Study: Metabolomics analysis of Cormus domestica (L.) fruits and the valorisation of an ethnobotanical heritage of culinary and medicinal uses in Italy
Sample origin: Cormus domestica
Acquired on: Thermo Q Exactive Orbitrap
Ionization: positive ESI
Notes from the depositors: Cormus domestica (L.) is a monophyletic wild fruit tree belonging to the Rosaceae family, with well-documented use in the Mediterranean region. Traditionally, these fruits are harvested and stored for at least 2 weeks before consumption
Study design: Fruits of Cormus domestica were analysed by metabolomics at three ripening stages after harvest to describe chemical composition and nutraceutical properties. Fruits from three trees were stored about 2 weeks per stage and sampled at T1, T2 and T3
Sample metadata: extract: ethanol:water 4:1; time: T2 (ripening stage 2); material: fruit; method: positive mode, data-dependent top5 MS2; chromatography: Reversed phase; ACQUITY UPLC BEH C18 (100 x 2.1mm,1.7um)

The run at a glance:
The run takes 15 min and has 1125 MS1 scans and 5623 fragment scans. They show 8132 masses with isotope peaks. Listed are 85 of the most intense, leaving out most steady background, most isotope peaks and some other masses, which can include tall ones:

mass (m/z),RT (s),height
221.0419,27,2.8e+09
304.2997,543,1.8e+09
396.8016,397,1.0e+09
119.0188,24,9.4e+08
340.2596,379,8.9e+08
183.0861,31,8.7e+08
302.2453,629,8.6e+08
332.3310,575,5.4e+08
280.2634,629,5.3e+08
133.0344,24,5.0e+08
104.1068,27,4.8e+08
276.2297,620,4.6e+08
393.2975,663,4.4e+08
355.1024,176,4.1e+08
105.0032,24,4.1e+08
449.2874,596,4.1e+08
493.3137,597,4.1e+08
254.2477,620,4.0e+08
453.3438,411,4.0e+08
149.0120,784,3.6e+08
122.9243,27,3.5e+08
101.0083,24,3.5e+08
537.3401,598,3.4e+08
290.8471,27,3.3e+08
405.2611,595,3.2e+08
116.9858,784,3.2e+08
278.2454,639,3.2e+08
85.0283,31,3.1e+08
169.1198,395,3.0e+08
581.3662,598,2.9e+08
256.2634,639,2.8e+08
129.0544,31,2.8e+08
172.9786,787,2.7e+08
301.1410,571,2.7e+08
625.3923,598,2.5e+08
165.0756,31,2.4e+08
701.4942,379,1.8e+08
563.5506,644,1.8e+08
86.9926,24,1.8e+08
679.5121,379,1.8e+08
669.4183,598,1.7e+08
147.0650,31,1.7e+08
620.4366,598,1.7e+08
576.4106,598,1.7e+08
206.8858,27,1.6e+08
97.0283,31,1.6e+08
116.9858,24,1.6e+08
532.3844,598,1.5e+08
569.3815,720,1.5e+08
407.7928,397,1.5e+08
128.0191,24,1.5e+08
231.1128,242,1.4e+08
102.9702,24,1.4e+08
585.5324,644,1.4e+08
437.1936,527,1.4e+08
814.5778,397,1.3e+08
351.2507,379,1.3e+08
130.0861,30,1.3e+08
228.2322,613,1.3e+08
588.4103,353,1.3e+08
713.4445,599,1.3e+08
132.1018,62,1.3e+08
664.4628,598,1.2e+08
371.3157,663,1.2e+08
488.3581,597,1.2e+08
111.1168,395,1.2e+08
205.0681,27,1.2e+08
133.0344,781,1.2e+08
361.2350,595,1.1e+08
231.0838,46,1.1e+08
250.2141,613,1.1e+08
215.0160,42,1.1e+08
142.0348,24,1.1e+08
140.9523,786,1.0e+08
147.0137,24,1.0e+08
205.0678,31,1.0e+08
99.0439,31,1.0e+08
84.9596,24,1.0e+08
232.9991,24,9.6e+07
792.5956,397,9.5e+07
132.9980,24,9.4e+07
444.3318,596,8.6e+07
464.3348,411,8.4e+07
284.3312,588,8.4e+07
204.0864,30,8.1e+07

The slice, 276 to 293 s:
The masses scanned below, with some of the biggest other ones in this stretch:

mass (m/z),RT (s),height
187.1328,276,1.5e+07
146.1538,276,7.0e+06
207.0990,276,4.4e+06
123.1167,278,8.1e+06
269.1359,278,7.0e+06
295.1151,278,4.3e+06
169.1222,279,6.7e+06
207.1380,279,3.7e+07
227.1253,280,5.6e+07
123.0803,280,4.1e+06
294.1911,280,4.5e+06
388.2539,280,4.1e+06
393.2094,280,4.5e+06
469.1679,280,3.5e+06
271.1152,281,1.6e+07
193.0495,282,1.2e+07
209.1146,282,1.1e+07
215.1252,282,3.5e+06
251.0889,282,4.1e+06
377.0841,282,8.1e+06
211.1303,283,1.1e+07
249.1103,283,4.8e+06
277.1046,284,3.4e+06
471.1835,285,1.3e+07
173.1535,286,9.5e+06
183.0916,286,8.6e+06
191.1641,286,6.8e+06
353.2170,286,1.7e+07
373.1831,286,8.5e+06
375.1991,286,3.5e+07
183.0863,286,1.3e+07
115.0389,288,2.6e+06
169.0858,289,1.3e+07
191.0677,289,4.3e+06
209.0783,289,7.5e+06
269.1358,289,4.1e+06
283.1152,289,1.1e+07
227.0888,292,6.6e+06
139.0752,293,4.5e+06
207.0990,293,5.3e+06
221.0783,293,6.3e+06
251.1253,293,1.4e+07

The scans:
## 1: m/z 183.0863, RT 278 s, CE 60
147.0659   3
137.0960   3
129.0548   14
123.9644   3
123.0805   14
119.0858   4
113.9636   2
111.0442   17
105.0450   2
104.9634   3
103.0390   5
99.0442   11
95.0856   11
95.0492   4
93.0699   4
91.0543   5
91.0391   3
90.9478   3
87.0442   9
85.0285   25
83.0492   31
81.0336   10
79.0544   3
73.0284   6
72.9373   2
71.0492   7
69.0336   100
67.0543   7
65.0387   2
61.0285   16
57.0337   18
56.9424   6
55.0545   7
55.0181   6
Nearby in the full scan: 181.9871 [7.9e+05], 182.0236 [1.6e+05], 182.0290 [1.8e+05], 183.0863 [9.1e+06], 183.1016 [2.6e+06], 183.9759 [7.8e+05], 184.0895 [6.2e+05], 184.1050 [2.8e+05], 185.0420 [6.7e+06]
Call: Formula C6H14O6, ion [M+H]+. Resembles Mannitol (C(O)(C(O)CO)C(O)C(O)CO) but not peak for peak; possibly an isomer.
Annotated peaks: 55.0181 C3H3O+; 55.0545 C4H7+; 57.0337 C3H5O+; 61.0285 C2H5O2+; 65.0387 C5H5+; 67.0543 C5H7+; 69.0336 C4H5O+; 71.0492 C4H7O+; 73.0284 C3H5O2+; 81.0336 C5H5O+; 83.0492 C5H7O+; 85.0285 C4H5O2+; 87.0442 C4H7O2+; 91.0391 C3H7O3+ (loss of C3H8O3); 99.0442 C5H7O2+; 103.0390 C4H7O3+; 111.0442 C6H7O2+; 129.0548 C6H9O3+ (loss of 3 H2O); 147.0659 C6H11O4+ (loss of 2 H2O)

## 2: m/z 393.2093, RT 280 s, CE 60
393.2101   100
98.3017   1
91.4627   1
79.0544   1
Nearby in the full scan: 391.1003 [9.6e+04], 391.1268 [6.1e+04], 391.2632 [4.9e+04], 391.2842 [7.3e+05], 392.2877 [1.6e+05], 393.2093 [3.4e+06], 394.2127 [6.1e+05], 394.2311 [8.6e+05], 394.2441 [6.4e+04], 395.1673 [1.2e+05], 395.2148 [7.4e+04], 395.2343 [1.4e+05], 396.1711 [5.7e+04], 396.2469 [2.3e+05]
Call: The ion is C16H34NaO9+. This ion alone may not settle the call.

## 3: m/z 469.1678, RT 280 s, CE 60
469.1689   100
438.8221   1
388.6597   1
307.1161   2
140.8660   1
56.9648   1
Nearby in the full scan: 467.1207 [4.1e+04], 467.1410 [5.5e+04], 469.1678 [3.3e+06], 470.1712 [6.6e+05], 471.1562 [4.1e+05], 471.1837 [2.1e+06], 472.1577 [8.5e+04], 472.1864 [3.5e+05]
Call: Best ion formula, uncertain: C20H30NaO11+.

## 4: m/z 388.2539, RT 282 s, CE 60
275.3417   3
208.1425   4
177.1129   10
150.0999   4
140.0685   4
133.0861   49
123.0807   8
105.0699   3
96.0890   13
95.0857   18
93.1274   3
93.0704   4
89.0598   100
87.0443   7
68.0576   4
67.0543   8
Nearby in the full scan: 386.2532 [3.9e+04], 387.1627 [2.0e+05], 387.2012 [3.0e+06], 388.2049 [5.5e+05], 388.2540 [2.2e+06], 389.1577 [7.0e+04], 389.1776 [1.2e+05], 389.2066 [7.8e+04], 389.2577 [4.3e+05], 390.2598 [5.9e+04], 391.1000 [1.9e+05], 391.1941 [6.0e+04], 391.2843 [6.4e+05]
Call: Likely Octaethylene glycol, OCCOCCOCCOCCOCCOCCOCCOCCO (C16H34O9, [M+NH4]+). Confidence 0.88.
Annotated peaks: 67.0543 C5H7+; 87.0443 C4H7O2+; 89.0598 C4H9O2+ (*CCOCCO); 93.0704 C7H9+; 95.0857 C7H11+; 123.0807 C8H11O+; 133.0861 C6H13O3+ (*CCOCCOCCO); 177.1129 C8H17O4+ (*CCOCCOCCOCCO)
Candidates for C16H34O9 [M+NH4]+, with the chance of each: 88% Octaethylene glycol, OCCOCCOCCOCCOCCOCCOCCOCCO; 12% other

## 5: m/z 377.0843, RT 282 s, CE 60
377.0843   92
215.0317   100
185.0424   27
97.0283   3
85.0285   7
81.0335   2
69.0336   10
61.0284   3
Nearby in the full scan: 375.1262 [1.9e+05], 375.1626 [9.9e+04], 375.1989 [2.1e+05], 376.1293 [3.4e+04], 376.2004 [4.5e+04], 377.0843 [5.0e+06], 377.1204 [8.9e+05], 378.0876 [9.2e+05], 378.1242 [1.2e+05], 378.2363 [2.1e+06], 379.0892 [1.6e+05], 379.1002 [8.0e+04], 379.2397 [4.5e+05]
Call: Ion C16H18NaO9+, likely [M+Na]+ of C16H18O9; structure open. Confidence 0.98.
Annotated peaks: 69.0336 C4H5O+; 85.0285 C4H5O2+; 185.0424 C6H10NaO5+; 215.0317 C10H8NaO4+; 377.0843 C16H18NaO9+ precursor

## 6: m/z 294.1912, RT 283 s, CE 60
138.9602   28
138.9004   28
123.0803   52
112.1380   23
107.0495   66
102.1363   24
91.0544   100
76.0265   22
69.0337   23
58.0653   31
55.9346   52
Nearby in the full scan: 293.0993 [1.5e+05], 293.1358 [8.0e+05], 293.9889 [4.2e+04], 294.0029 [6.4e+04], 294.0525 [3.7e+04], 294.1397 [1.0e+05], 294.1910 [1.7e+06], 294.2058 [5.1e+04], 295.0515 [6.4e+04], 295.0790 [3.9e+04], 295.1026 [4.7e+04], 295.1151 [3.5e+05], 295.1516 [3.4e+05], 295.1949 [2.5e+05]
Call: Low-mass fragments fit 91.0544 C7H7+, 69.0337 C4H5O+, 58.0653 C3H8N+. No formula scored well. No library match.

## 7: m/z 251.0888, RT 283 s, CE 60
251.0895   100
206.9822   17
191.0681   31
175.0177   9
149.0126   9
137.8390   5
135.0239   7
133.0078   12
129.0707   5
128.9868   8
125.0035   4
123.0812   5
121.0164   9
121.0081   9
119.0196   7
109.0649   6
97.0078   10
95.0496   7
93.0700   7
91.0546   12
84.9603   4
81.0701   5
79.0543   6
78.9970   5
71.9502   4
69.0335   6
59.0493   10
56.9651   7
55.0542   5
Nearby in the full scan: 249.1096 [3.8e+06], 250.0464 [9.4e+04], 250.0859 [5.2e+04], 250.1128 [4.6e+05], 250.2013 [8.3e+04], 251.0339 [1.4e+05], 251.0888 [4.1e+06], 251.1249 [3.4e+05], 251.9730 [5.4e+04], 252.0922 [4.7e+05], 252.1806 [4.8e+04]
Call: The ion is C11H16NaO5+. This ion alone may not settle the call.

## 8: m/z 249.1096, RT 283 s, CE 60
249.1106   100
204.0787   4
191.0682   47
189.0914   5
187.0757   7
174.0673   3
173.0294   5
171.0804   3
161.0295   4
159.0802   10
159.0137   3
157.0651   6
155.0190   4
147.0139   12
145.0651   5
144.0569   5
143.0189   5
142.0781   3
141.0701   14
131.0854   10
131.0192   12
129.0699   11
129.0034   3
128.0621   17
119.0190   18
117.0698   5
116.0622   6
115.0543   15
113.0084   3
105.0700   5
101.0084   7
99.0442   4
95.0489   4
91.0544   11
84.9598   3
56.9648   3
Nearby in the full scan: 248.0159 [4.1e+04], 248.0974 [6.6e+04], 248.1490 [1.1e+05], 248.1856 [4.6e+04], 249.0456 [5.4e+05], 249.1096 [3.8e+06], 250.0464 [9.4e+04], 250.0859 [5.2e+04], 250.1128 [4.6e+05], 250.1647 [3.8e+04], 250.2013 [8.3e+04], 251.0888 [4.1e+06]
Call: Ion C12H18NaO4+, likely [M+Na]+ of C12H18O4; structure open. A better scan would help confirm this. Confidence 0.82.
Annotated peaks: 91.0544 C7H7+; 95.0489 C6H7O+; 99.0442 C5H7O2+; 105.0700 C8H9+; 115.0543 C9H7+; 116.0622 C9H8+•; 117.0698 C9H9+; 128.0621 C10H8+•; 129.0699 C10H9+; 131.0854 C10H11+; 141.0701 C11H9+; 144.0569 C10H8O+•; 145.0651 C10H9O+; 157.0651 C11H9O+; 159.0802 C11H11O+; 171.0804 C12H11O+; 189.0914 C12H13O2+; 191.0682 C9H12NaO3+ (loss of C3H6O); 249.1106 C12H18NaO4+ precursor
Candidates for C12H18O4 [M+Na]+, with the chance of each: 12% CC(=O)CC1CCC2OC3COCC2(C3)O1; 6% CC1(C)OC2CC3CC(=O)OC3CC2(C)O1; 4% CC1(C)OC2C(O1)C1(C)CC(=O)CC2(C)O1; 3% CC1(C)OC2C=CC3OC(C)(C)OC3C2O1; 75% other

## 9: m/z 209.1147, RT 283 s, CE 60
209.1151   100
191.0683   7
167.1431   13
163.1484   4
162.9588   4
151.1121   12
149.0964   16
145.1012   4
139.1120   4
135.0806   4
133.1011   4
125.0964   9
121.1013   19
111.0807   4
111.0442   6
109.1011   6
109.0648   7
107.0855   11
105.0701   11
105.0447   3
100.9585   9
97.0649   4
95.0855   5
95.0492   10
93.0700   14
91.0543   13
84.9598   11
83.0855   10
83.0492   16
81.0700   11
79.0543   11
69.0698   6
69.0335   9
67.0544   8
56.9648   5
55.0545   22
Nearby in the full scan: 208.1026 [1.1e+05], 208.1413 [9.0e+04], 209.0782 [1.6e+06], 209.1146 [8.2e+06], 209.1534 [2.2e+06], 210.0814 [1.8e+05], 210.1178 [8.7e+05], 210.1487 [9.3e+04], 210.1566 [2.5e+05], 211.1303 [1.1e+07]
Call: Ion C10H18NaO3+, likely [M+Na]+ of C10H18O3; structure open. Confidence 0.70.
Annotated peaks: 55.0545 C4H7+; 67.0544 C5H7+; 69.0335 C4H5O+; 69.0698 C5H9+; 79.0543 C6H7+; 81.0700 C6H9+; 83.0492 C5H7O+; 83.0855 C6H11+; 91.0543 C7H7+; 93.0700 C7H9+; 95.0492 C6H7O+; 95.0855 C7H11+; 97.0649 C6H9O+; 105.0701 C8H9+; 107.0855 C8H11+; 109.0648 C7H9O+; 109.1011 C8H13+; 111.0442 C6H7O2+; 111.0807 C7H11O+ (loss of C3H7NaO2); 121.1013 C9H13+; 125.0964 C8H13O+ (loss of C2H5NaO2); 133.1011 C10H13+; 135.0806 C9H11O+; 139.1120 C9H15O+ (loss of CH3NaO2); 149.0964 C10H13O+; 151.1121 C10H15O+; 209.1151 C10H18NaO3+ precursor

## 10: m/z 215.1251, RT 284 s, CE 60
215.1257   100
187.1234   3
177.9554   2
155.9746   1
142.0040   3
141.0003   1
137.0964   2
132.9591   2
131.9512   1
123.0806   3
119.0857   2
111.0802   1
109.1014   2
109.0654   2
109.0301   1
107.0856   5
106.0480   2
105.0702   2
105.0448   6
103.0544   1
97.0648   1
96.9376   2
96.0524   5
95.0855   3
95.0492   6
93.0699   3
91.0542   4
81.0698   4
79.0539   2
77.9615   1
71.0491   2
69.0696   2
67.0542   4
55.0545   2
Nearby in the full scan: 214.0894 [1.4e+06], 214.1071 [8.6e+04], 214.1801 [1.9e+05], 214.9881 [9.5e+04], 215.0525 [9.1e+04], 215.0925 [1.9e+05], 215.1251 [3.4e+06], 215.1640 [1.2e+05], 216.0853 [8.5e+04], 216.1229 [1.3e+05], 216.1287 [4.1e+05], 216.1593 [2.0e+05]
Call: Low-mass fragments fit 105.0448 C6H5N2+. No formula scored well. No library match.

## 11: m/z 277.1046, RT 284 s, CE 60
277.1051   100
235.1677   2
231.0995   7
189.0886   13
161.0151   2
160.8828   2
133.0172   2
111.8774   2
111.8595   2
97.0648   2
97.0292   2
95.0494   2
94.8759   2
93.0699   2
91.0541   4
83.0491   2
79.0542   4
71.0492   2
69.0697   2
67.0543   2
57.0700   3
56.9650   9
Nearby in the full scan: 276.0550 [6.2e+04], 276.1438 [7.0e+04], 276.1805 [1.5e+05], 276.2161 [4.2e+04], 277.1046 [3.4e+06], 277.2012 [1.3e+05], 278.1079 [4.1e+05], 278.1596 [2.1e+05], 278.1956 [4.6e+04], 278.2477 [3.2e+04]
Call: Best ion formula, uncertain: C13H18NaO5+. Confidence 0.71.
Annotated peaks: 57.0700 C4H9+; 67.0543 C5H7+; 69.0697 C5H9+; 71.0492 C4H7O+; 79.0542 C6H7+; 83.0491 C5H7O+; 91.0541 C7H7+; 93.0699 C7H9+; 95.0494 C6H7O+; 97.0292 C5H5O2+; 97.0648 C6H9O+; 189.0886 C10H14NaO2+ (loss of C3H4O3); 231.0995 C12H16NaO3+ (loss of CH2O2); 277.1051 C13H18NaO5+ precursor

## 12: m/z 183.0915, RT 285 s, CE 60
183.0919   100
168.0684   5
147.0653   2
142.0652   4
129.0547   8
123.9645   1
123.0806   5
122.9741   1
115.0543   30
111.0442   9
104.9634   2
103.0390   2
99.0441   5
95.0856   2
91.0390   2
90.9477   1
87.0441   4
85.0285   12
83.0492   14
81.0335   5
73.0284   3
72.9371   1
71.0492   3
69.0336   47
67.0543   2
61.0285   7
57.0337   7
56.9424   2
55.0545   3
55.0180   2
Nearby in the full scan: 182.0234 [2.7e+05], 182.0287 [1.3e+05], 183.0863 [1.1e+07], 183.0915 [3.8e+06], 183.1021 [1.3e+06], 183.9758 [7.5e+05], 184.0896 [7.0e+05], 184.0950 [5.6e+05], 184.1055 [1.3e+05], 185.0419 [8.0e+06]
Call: Low-mass fragments fit 142.0652 C10H8N+, 115.0543 C9H7+, 61.0285 C2H5O2+. No formula scored well. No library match. The spectrum may be mixed.

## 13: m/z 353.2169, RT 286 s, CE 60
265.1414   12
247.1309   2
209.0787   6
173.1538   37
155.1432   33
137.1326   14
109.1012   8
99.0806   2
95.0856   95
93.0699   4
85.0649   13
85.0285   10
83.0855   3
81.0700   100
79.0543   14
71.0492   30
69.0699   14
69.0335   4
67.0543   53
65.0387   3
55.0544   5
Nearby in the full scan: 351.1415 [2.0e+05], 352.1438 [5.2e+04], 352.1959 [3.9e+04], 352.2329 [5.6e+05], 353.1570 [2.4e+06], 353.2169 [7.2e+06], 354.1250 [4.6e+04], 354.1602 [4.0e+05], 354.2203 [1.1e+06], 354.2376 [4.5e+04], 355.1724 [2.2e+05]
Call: Ion C16H33O8+, likely [M+H]+ of C16H32O8; structure open. Confidence 0.98. Class: Fatty Acyls.
Annotated peaks: 55.0544 C4H7+; 67.0543 C5H7+; 69.0335 C4H5O+; 69.0699 C5H9+; 71.0492 C4H7O+; 79.0543 C6H7+; 81.0700 C6H9+; 85.0285 C4H5O2+; 85.0649 C5H9O+; 93.0699 C7H9+; 95.0856 C7H11+; 109.1012 C8H13+; 137.1326 C10H17+; 155.1432 C10H19O+; 173.1538 C10H21O2+

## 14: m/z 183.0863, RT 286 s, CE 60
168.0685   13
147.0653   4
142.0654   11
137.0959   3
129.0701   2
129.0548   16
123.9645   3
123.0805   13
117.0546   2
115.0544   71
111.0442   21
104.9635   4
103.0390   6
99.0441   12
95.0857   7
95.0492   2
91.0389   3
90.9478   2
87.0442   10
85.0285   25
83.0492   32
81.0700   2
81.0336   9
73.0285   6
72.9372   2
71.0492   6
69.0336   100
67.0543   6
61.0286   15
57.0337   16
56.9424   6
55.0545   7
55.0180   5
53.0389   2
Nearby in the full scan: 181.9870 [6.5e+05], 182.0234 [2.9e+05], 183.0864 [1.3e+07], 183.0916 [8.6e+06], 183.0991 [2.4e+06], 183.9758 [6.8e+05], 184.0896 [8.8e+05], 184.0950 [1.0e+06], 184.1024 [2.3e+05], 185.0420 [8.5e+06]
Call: Precursor loses 3 H2O to 129.0548. Low-mass fragments fit 61.0286 C2H5O2+. No formula scored well. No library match.

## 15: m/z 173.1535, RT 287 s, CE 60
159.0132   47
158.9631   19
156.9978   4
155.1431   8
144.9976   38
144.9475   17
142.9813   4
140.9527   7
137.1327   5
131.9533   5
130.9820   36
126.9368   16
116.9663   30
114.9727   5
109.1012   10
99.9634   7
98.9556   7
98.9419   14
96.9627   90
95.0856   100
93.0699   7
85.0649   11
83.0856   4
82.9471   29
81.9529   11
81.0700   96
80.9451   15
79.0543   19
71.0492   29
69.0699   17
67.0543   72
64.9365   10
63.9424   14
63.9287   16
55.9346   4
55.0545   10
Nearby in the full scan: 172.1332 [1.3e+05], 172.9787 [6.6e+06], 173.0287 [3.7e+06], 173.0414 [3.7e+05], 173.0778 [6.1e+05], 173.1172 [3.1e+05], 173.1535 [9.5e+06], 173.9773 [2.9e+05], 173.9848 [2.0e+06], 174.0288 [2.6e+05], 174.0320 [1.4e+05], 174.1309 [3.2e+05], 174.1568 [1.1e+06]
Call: Comes out with scan 13, whose fragments include this mass, so it may be a piece formed before the scan. From this scan alone: Ion C10H21O2+, likely [M+H]+ of C10H20O2; structure open. Some main peaks are unassigned, so the spectrum may be mixed. The spectrum may be mixed.

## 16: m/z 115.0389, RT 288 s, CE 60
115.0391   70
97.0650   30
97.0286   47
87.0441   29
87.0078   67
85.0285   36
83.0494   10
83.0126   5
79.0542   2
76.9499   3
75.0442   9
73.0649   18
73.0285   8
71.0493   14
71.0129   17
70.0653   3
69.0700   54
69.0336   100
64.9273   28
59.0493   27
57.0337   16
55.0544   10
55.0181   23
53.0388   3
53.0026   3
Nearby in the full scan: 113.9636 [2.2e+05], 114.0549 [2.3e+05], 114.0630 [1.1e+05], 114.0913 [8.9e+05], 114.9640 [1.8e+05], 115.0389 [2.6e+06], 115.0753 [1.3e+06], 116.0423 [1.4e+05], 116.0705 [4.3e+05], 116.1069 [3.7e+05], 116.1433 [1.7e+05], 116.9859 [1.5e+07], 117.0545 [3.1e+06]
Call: Ion C5H7O3+, likely [M+H]+ of C5H6O3; structure open. Confidence 0.96.
Annotated peaks: 55.0181 C3H3O+ (loss of C2H4O2); 57.0337 C3H5O+ (loss of C2H2O2); 59.0493 C3H7O+ (loss of C2O2); 69.0336 C4H5O+ (loss of CH2O2); 71.0129 C3H3O2+ (loss of C2H4O); 71.0493 C4H7O+ (loss of CO2); 73.0285 C3H5O2+ (loss of C2H2O); 83.0126 C4H3O2+ (loss of CH4O); 85.0285 C4H5O2+ (loss of CH2O); 87.0078 C3H3O3+ (loss of C2H4); 87.0441 C4H7O2+ (loss of CO); 97.0286 C5H5O2+ (loss of H2O); 115.0391 C5H7O3+ precursor
Candidates for C5H6O3 [M+H]+, with the chance of each: 20% CC1=C(O)C(=O)CO1; 10% 3,4-dihydrodioxepin-5-one, O=C1C=COOCC1; 5% 2H-pyran-4,5-diol, OC1=CCOC=C1O; 5% 2,7-dioxabicyclo[4.1.0]heptan-5-one, O=C1CCOC2OC12; 60% other

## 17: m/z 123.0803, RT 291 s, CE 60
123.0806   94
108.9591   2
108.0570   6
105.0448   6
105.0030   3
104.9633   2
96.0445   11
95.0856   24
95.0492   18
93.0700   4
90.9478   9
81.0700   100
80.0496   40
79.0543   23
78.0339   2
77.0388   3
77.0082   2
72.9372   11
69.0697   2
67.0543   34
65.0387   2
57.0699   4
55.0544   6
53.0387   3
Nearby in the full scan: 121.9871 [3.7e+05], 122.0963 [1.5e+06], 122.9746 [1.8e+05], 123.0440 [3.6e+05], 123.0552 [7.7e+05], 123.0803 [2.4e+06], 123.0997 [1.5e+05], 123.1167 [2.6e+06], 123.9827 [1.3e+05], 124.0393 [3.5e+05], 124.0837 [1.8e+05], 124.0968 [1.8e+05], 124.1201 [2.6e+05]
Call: Ion C8H11O+, likely [M+H]+ of C8H10O; structure open. Confidence 0.94.
Annotated peaks: 55.0544 C4H7+ (loss of C4H4O); 67.0543 C5H7+ (loss of C3H4O); 79.0543 C6H7+ (loss of C2H4O); 81.0700 C6H9+ (loss of C2H2O); 93.0700 C7H9+ (loss of CH2O); 95.0492 C6H7O+ (loss of C2H4); 95.0856 C7H11+ (loss of CO); 123.0806 C8H11O+ precursor
Candidates for C8H10O [M+H]+, with the chance of each: 7% 4-Ethylphenol, CCc1ccc(O)cc1; 7% 1-Phenylethanol, CC(O)c1ccccc1; 4% 2-Ethylphenol, CCc1ccccc1O; 3% 2-Methylbenzyl alcohol, Cc1ccccc1CO; 79% other

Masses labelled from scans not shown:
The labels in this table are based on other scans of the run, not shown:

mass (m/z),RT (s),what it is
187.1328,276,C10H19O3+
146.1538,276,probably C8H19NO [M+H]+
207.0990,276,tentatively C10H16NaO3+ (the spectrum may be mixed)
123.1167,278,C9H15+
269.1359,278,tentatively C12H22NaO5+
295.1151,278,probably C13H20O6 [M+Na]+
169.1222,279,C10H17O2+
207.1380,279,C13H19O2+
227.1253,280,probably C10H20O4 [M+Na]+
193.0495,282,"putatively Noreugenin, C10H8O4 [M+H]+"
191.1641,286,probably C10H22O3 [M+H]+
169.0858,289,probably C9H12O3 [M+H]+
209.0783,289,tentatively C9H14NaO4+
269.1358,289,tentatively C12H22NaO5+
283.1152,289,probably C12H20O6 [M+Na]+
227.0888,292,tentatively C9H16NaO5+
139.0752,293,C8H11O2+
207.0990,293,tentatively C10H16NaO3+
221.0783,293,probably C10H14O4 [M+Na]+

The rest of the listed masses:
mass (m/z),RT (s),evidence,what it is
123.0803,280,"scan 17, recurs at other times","probably C8H10O [M+H]+ (perhaps background, or a peak's tail)"
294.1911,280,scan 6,unknown
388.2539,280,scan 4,"likely Octaethylene glycol, C16H34O9 [M+NH4]+, usually a lab contaminant"
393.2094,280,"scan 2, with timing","probably [M+Na]+ of the molecule that gives 388.2539 (likely Octaethylene glycol), usually a lab contaminant"
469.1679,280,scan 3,tentatively C20H30NaO11+
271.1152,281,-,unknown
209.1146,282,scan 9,probably C10H18O3 [M+Na]+
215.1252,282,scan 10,unknown
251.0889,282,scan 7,probably C11H16NaO5+
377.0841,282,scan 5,probably C16H18O9 [M+Na]+
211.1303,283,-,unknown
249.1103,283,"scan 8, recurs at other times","probably C12H18O4 [M+Na]+ (perhaps background, or a peak's tail)"
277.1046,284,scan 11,tentatively C13H18NaO5+
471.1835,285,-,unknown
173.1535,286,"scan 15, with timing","C10H21O2+, probably an in-source fragment of the molecule that gives 353.2170 (C16H32O8)"
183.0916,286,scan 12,unknown
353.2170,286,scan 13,probably C16H32O8 [M+H]+
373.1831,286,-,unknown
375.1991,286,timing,probably [M+Na]+ of the molecule that gives 353.2170 (C16H32O8)
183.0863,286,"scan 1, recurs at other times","tentatively Mannitol or an isomer, C6H14O6 [M+H]+ (perhaps background, or a peak's tail)"
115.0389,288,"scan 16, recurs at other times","probably C5H6O3 [M+H]+ (perhaps background, or a peak's tail)"
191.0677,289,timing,probably [M+Na]+ of the molecule that gives 169.0858 (C9H12O3)
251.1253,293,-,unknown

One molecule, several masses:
- At 280 s, 2 masses probably come from one molecule, likely Octaethylene glycol (C16H34O9), usually a lab contaminant: 388.2539 [M+NH4]+ and 393.2094 [M+Na]+.
- At 286 s, 3 masses probably come from one molecule, C16H32O8: 353.2170 [M+H]+, 375.1991 [M+Na]+ and 173.1535 fragment.
- At 289 s, 2 masses probably come from one molecule, C9H12O3: 169.0858 [M+H]+ and 191.0677 [M+Na]+.